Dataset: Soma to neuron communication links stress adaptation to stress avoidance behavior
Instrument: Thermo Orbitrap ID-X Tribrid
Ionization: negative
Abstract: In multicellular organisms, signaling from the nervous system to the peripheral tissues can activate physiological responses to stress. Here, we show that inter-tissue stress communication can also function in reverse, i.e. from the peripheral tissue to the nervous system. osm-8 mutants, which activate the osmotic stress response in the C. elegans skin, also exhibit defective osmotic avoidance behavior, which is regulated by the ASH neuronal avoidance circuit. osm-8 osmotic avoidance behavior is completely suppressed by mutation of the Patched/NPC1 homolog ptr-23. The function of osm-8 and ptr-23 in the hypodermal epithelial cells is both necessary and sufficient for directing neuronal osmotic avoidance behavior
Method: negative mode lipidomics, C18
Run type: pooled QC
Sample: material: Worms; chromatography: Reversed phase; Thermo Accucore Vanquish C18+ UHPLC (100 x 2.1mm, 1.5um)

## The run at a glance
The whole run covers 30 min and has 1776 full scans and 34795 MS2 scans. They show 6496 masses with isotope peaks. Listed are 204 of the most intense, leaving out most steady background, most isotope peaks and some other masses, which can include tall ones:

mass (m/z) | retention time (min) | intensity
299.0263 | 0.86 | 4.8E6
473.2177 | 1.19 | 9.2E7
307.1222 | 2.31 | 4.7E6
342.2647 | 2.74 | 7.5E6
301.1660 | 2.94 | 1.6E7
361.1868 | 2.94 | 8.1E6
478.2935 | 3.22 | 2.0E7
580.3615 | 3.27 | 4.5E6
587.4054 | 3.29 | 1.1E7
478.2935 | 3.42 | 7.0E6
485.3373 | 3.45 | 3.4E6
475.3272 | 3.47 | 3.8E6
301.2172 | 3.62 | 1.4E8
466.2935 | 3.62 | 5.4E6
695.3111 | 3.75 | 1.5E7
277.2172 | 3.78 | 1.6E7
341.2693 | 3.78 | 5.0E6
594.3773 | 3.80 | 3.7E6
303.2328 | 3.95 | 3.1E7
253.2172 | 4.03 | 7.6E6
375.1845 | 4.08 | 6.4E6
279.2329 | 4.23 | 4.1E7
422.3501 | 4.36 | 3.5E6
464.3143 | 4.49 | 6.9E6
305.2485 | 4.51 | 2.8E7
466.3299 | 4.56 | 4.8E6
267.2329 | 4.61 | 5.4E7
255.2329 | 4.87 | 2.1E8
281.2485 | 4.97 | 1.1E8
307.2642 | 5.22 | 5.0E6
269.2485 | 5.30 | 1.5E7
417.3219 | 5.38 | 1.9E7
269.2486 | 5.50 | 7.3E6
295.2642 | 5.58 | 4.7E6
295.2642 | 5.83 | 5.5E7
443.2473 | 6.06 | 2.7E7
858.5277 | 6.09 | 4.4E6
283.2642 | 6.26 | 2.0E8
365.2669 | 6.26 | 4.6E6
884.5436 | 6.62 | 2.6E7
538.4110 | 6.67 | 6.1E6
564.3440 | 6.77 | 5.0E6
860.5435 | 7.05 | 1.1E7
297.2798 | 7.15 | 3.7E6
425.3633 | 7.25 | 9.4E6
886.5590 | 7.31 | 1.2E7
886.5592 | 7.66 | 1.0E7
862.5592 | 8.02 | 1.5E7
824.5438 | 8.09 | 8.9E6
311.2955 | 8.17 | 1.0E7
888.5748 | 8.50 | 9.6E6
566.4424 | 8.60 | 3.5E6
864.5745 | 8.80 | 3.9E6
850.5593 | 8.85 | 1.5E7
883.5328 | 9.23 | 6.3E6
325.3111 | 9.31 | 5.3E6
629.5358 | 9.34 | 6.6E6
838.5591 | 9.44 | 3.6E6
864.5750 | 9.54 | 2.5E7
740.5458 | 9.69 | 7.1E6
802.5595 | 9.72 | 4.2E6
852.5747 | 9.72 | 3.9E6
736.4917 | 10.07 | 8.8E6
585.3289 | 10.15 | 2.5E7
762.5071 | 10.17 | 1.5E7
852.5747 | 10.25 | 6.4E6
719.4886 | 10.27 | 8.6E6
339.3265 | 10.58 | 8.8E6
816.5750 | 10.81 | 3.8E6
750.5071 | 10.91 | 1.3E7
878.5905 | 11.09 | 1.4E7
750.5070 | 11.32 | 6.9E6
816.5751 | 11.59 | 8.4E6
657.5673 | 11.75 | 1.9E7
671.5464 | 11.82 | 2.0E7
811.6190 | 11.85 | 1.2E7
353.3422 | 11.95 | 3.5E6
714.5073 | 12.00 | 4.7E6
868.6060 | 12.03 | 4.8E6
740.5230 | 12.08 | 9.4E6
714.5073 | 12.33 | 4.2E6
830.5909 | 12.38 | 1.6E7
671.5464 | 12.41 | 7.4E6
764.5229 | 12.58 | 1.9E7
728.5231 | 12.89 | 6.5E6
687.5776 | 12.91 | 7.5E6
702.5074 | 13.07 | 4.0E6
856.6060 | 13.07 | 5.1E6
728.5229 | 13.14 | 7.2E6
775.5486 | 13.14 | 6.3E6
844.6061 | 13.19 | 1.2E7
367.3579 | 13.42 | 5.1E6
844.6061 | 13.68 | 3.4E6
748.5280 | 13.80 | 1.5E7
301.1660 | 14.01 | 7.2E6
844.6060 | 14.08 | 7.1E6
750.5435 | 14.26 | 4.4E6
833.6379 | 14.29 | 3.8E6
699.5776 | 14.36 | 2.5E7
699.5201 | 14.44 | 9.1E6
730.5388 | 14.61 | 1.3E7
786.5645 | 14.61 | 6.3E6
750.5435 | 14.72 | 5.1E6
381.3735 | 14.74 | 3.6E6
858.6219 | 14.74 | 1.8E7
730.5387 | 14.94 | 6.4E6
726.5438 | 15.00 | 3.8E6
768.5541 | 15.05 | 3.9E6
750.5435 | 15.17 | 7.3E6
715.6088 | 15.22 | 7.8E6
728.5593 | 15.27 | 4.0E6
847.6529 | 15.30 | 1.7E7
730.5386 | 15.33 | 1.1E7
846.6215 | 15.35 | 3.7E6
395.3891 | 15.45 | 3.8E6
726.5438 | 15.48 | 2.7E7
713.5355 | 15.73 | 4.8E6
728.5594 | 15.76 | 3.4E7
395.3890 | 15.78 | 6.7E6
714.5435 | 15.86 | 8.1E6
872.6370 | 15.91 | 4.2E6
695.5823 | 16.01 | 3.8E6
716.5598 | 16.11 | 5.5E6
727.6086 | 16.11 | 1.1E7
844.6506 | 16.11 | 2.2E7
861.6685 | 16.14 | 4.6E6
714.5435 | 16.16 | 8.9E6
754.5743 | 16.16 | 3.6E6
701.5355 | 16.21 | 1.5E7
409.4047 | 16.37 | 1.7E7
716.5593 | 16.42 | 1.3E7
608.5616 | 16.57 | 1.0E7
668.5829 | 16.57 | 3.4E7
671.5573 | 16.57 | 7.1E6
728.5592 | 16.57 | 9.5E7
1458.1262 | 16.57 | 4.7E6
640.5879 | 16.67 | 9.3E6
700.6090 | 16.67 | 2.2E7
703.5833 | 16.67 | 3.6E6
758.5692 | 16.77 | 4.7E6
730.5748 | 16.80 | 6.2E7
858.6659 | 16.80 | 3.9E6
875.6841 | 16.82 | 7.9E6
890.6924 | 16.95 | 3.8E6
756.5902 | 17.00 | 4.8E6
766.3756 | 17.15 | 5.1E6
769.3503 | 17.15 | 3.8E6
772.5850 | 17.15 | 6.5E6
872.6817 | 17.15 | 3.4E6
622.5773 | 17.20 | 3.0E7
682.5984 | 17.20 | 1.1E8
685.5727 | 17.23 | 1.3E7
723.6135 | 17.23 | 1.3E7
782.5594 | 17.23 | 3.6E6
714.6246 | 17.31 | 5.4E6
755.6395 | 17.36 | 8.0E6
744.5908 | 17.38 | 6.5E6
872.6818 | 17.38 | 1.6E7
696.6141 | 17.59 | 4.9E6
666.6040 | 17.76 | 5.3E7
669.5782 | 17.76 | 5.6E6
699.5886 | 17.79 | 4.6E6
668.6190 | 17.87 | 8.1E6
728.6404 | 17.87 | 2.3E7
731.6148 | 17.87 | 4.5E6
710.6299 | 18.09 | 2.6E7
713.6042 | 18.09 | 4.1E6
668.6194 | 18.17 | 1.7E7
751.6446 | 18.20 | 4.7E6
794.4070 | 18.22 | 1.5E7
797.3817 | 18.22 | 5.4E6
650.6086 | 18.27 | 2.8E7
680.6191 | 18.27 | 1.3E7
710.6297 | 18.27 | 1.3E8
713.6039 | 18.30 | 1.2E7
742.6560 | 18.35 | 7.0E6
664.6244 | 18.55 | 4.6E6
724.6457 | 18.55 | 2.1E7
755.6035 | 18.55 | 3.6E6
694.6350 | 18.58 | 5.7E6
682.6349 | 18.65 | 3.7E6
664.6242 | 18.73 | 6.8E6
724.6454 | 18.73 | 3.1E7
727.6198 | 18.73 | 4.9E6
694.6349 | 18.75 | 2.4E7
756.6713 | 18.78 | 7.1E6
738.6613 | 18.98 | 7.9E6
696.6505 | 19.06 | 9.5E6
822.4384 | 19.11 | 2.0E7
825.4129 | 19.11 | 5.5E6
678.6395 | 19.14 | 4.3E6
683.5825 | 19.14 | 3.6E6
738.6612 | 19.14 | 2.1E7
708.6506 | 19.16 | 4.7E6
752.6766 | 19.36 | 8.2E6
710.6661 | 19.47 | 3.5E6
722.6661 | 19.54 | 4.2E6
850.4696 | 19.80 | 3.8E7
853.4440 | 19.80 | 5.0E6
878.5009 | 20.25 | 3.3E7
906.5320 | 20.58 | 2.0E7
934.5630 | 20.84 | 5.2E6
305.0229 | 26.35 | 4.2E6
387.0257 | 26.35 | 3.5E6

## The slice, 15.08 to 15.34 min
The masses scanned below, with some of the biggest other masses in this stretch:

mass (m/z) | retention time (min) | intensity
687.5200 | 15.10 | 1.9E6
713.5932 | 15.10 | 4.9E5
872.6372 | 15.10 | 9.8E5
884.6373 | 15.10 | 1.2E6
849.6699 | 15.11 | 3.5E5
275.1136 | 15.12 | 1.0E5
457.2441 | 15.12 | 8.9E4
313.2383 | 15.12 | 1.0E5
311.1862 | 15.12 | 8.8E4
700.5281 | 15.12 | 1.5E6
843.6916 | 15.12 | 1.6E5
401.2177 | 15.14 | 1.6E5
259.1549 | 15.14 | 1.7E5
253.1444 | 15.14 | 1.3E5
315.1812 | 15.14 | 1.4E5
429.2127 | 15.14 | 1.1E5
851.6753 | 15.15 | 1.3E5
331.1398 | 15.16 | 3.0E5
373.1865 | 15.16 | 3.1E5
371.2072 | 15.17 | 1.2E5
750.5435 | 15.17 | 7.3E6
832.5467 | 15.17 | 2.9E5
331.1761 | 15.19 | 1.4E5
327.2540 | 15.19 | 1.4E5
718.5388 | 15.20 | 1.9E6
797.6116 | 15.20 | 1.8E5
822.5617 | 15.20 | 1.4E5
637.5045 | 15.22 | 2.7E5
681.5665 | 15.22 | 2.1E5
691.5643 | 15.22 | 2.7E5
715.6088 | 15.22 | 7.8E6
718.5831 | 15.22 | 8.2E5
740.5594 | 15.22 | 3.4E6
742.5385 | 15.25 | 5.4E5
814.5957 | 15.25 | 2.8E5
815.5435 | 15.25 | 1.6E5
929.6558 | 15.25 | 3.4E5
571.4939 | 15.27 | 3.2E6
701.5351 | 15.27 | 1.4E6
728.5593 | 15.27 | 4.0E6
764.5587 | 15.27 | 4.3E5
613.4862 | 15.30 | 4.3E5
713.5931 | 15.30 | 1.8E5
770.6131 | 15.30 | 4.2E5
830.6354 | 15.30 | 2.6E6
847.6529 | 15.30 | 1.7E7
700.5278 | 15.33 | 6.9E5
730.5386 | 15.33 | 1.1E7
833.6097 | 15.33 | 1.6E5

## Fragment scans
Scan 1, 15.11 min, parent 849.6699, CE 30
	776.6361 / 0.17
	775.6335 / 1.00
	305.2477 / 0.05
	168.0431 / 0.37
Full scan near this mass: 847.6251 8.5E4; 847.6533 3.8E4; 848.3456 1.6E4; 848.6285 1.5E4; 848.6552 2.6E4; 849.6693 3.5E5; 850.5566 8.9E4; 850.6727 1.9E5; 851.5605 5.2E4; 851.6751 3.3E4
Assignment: Likely the lipid SM 39:0;O3 (C44H91N2O7P, [M+CH3COO]-). Estimated probability 0.71.
Peak assignments:
- m/z 775.6335 C43H88N2O7P- (C3H6O2 lost)
- m/z 305.2477 C20H33O2-
- m/z 168.0431 C4H11NO4P-

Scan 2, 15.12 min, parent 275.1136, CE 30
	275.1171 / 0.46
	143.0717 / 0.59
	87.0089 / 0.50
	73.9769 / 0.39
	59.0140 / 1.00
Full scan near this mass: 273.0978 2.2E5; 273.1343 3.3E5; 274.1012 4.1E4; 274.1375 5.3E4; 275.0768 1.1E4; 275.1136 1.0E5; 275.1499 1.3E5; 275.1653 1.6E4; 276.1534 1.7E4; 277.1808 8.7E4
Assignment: Tentative composition C12H19O7-. Estimated probability 0.57. The spectrum may be mixed.
Peak assignments:
- m/z 143.0717 C7H11O3-
- m/z 87.0089 C3H3O3-
- m/z 59.0140 C2H3O2-

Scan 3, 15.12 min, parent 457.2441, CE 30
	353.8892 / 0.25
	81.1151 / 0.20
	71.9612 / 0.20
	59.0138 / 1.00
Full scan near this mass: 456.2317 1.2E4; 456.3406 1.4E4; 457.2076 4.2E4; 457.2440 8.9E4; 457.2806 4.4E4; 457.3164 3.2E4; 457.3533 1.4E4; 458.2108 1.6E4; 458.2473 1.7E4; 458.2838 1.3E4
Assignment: Tentative composition C23H37O9-. This ion alone may not settle the call. Estimated probability 0.73. The spectrum may be mixed.
Peak assignments:
- m/z 59.0138 C2H3O2-

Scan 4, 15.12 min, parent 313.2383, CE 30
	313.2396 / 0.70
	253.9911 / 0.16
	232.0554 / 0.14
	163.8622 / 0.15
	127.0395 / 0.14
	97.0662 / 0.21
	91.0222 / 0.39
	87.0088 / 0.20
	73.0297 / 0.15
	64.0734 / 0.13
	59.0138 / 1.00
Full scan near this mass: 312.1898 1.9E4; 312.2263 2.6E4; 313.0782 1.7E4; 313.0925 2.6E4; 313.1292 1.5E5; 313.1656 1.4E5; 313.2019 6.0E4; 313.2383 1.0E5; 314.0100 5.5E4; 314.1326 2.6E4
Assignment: Tentative composition C18H33O4-. Estimated probability 0.57. The spectrum may be mixed.
Peak assignments:
- m/z 313.2396 precursor
- m/z 127.0395 C6H7O3-
- m/z 97.0662 C6H9O-
- m/z 87.0088 C3H3O3-
- m/z 73.0297 C3H5O2-
- m/z 59.0138 C2H3O2-

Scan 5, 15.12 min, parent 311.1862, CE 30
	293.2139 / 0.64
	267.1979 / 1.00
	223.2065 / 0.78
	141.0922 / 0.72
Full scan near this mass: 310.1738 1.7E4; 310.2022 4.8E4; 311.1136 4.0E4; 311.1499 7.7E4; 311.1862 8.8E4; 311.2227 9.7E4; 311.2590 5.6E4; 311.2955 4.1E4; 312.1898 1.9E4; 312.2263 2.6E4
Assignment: Likely formula C17H28O5 ([M-H]-, ion C17H27O5-). The spectrum may be mixed.

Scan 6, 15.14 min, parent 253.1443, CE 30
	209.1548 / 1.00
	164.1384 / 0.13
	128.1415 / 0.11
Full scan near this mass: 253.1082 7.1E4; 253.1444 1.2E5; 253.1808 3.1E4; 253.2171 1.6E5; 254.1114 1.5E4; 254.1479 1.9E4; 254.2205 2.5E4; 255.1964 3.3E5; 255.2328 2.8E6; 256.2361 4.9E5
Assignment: Likely formula C14H22O4 ([M-H]-, ion C14H21O4-). Estimated probability 0.88. The spectrum may be mixed.
Peak assignments:
- m/z 209.1548 C13H21O2- (CO2 lost)
Candidates for C14H22O4 [M-H]-, with the chance of each:
- C=C1C(=O)OC(CCCCCCCC)C1C(=O)O: 0.26
- 4-methyl-2-octyl-5-oxo-2H-furan-3-carboxylic acid, CCCCCCCCC1OC(=O)C(C)=C1C(=O)O: 0.04
- not listed: 0.70

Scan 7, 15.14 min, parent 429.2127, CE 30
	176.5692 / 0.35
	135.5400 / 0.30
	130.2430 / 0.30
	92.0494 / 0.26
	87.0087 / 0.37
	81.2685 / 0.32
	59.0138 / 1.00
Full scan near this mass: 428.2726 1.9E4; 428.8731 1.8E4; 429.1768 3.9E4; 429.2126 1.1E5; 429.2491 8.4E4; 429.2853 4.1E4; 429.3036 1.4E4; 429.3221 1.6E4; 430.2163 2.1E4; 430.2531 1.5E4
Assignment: Tentative composition C21H33O9-. Some main peaks are unassigned, so the spectrum may be mixed. The spectrum may be mixed.

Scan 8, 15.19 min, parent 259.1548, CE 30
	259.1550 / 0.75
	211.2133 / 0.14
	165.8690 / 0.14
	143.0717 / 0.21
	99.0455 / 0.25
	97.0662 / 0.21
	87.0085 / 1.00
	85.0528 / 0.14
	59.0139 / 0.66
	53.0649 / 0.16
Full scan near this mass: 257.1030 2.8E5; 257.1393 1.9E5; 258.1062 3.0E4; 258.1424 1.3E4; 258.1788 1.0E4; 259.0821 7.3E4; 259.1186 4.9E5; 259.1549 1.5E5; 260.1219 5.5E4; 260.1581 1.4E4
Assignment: The ion is C13H23O5-. Estimated probability 1.00.
Peak assignments:
- m/z 259.1550 precursor
- m/z 143.0717 C7H11O3-
- m/z 99.0455 C5H7O2-
- m/z 97.0662 C6H9O-
- m/z 87.0085 C3H3O3-
- m/z 59.0139 C2H3O2-

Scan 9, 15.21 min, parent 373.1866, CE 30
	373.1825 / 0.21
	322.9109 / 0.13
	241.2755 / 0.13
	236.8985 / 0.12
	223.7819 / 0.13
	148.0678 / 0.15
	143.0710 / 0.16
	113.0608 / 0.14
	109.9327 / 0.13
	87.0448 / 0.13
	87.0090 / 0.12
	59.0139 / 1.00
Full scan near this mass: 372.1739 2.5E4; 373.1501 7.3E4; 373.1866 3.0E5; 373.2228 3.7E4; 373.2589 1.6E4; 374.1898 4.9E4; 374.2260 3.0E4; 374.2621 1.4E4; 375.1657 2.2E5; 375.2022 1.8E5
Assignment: The ion is C18H29O8-. Estimated probability 0.98.
Peak assignments:
- m/z 373.1825 precursor
- m/z 143.0710 C7H11O3-
- m/z 113.0608 C6H9O2-
- m/z 87.0448 C4H7O2-
- m/z 87.0090 C3H3O3-
- m/z 59.0139 C2H3O2-

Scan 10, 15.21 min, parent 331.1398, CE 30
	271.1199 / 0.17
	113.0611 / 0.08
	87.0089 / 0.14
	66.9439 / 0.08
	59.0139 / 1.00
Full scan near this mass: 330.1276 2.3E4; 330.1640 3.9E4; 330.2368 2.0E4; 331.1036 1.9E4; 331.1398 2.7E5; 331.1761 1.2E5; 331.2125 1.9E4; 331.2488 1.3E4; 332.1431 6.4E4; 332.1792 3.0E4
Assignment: The ion is C15H23O8-. Estimated probability 0.99.
Peak assignments:
- m/z 113.0611 C6H9O2-
- m/z 87.0089 C3H3O3-
- m/z 59.0139 C2H3O2-

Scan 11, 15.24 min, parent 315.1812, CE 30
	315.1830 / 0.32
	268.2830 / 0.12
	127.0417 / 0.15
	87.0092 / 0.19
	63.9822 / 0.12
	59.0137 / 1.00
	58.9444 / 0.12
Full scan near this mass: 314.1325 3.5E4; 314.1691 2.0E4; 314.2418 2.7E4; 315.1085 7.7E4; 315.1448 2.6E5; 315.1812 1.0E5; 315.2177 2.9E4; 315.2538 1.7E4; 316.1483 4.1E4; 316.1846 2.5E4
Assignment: The ion is C16H27O6-. Estimated probability 0.99.
Peak assignments:
- m/z 315.1830 precursor
- m/z 87.0092 C3H3O3-
- m/z 59.0137 C2H3O2-

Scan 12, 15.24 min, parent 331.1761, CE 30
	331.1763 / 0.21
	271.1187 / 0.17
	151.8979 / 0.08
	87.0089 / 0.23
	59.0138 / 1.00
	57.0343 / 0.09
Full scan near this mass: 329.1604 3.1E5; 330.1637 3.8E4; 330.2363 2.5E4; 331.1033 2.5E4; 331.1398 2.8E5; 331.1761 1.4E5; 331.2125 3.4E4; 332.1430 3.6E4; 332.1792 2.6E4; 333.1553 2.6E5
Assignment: The ion is C16H27O7-. Estimated probability 0.98.
Peak assignments:
- m/z 331.1763 precursor
- m/z 271.1187 C13H19O6- (C3H8O lost)
- m/z 87.0089 C3H3O3-
- m/z 59.0138 C2H3O2-
- m/z 57.0343 C3H5O-

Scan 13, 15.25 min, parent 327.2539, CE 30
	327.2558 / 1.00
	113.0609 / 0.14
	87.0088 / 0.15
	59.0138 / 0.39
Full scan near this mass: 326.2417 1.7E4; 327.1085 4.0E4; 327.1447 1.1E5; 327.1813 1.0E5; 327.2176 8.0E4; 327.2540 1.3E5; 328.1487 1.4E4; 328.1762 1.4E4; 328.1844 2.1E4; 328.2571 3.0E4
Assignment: The ion is C19H35O4-. Estimated probability 0.98.
Peak assignments:
- m/z 327.2558 precursor
- m/z 113.0609 C6H9O2-
- m/z 87.0088 C3H3O3-
- m/z 59.0138 C2H3O2-

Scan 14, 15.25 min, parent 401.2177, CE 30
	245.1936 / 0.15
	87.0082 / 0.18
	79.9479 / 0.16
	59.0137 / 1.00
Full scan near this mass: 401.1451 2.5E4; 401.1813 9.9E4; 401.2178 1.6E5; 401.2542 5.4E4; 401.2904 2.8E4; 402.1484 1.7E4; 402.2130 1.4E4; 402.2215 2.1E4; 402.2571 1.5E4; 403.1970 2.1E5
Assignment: The ion is C20H33O8-. Estimated probability 0.91.
Peak assignments:
- m/z 87.0082 C3H3O3-
- m/z 59.0137 C2H3O2-

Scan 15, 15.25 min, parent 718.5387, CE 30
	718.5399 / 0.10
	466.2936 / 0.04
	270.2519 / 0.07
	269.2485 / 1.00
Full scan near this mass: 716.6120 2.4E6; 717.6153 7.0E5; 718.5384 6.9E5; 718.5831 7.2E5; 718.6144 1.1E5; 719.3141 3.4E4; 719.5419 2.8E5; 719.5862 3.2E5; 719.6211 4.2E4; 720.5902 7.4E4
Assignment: The ion is C39H77NO8P-. Estimated probability 1.00.
Peak assignments:
- m/z 718.5399 precursor
- m/z 269.2485 C17H33O2-

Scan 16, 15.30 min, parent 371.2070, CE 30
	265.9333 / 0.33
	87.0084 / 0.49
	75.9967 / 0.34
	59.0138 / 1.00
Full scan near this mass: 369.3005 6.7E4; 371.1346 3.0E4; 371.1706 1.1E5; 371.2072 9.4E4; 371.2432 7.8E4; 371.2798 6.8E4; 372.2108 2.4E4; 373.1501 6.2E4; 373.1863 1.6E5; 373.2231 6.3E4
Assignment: The ion is C19H31O7-. Estimated probability 0.93.
Peak assignments:
- m/z 87.0084 C3H3O3-
- m/z 59.0138 C2H3O2-

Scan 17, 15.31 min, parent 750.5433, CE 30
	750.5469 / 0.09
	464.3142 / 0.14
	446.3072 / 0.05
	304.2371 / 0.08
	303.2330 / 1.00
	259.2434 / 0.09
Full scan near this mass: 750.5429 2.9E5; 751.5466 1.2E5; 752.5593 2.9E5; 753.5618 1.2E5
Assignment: Likely formula C43H78NO7P ([M-H]-, ion C43H77NO7P-). Estimated probability 0.97.
Peak assignments:
- m/z 750.5469 precursor
- m/z 464.3142 C23H47NO6P-
- m/z 303.2330 C20H31O2-
- m/z 259.2434 C19H31-

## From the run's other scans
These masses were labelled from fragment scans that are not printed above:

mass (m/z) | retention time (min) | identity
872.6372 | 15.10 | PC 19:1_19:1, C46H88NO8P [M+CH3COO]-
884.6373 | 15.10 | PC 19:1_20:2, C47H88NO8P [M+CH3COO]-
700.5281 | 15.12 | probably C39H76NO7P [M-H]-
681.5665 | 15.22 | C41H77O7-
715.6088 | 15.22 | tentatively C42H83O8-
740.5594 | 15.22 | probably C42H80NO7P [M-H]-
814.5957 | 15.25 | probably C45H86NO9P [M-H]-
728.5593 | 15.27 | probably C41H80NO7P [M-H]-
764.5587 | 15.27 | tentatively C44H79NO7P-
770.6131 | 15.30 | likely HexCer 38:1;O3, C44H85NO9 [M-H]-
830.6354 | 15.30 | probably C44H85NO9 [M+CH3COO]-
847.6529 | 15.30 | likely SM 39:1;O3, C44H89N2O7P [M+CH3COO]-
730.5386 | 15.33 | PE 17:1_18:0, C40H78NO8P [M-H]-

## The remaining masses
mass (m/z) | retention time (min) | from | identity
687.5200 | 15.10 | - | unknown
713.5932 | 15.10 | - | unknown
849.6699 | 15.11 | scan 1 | likely SM 39:0;O3, C44H91N2O7P [M+CH3COO]-
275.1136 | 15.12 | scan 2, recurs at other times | tentatively C12H19O7- (the spectrum may be mixed) (perhaps background, or a peak's tail)
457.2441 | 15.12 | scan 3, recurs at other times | tentatively C23H37O9- (the spectrum may be mixed) (perhaps background, or a peak's tail)
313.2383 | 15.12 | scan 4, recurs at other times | tentatively C18H33O4- (the spectrum may be mixed) (perhaps background, or a peak's tail)
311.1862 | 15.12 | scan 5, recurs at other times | probably C17H28O5 [M-H]- (the spectrum may be mixed) (perhaps background, or a peak's tail)
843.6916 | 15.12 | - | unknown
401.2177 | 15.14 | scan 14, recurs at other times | C20H33O8- (perhaps background, or a peak's tail)
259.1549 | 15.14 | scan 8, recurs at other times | C13H23O5- (perhaps background, or a peak's tail)
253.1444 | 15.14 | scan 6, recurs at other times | probably C14H22O4 [M-H]- (the spectrum may be mixed) (perhaps background, or a peak's tail)
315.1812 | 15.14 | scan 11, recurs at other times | C16H27O6- (perhaps background, or a peak's tail)
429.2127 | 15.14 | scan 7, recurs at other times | tentatively C21H33O9- (the spectrum may be mixed) (perhaps background, or a peak's tail)
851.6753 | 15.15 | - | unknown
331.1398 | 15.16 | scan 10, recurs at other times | C15H23O8- (perhaps background, or a peak's tail)
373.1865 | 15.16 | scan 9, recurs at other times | C18H29O8- (perhaps background, or a peak's tail)
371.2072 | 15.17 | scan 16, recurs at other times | C19H31O7- (perhaps background, or a peak's tail)
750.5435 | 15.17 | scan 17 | probably C43H78NO7P [M-H]-
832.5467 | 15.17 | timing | probably [M-H+CH3COONa]- of the molecule that gives 750.5435 (C43H78NO7P)
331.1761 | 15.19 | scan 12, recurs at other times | C16H27O7- (perhaps background, or a peak's tail)
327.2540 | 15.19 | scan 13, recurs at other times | C19H35O4- (perhaps background, or a peak's tail)
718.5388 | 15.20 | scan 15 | C39H77NO8P-
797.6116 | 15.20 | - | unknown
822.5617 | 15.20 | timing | probably [M-H+CH3COONa]- of the molecule that gives 740.5594 (C42H80NO7P)
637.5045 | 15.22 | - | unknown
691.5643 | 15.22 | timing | probably [M+Cl]- of the molecule that gives 715.6088 (tentatively C40H80O6)
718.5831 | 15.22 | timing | probably [M+NO3]- of the molecule that gives 715.6088 (tentatively C40H80O6)
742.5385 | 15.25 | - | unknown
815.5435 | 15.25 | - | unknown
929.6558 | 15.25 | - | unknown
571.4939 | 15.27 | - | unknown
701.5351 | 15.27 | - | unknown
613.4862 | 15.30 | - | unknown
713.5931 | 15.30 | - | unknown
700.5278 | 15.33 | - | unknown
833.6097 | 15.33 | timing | probably [M+NO3]- of the molecule that gives 770.6131 (likely HexCer 38:1;O3)

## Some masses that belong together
- At 15.17 min, 2 masses probably come from one molecule, C43H78NO7P: 750.5435 [M-H]- and 832.5467 [M-H+CH3COONa]-.
- At 15.22 min, 2 masses probably come from one molecule, C42H80NO7P: 740.5594 [M-H]- and 822.5617 [M-H+CH3COONa]-.
- At 15.22 min, 3 masses probably come from one molecule, C40H80O6: 715.6088 [M+CH3COO]-, 691.5643 [M+Cl]- and 718.5831 [M+NO3]-.
- At 15.30 min, 2 masses probably come from one molecule, likely HexCer 38:1;O3 (C44H85NO9): 770.6131 [M-H]- and 833.6097 [M+NO3]-.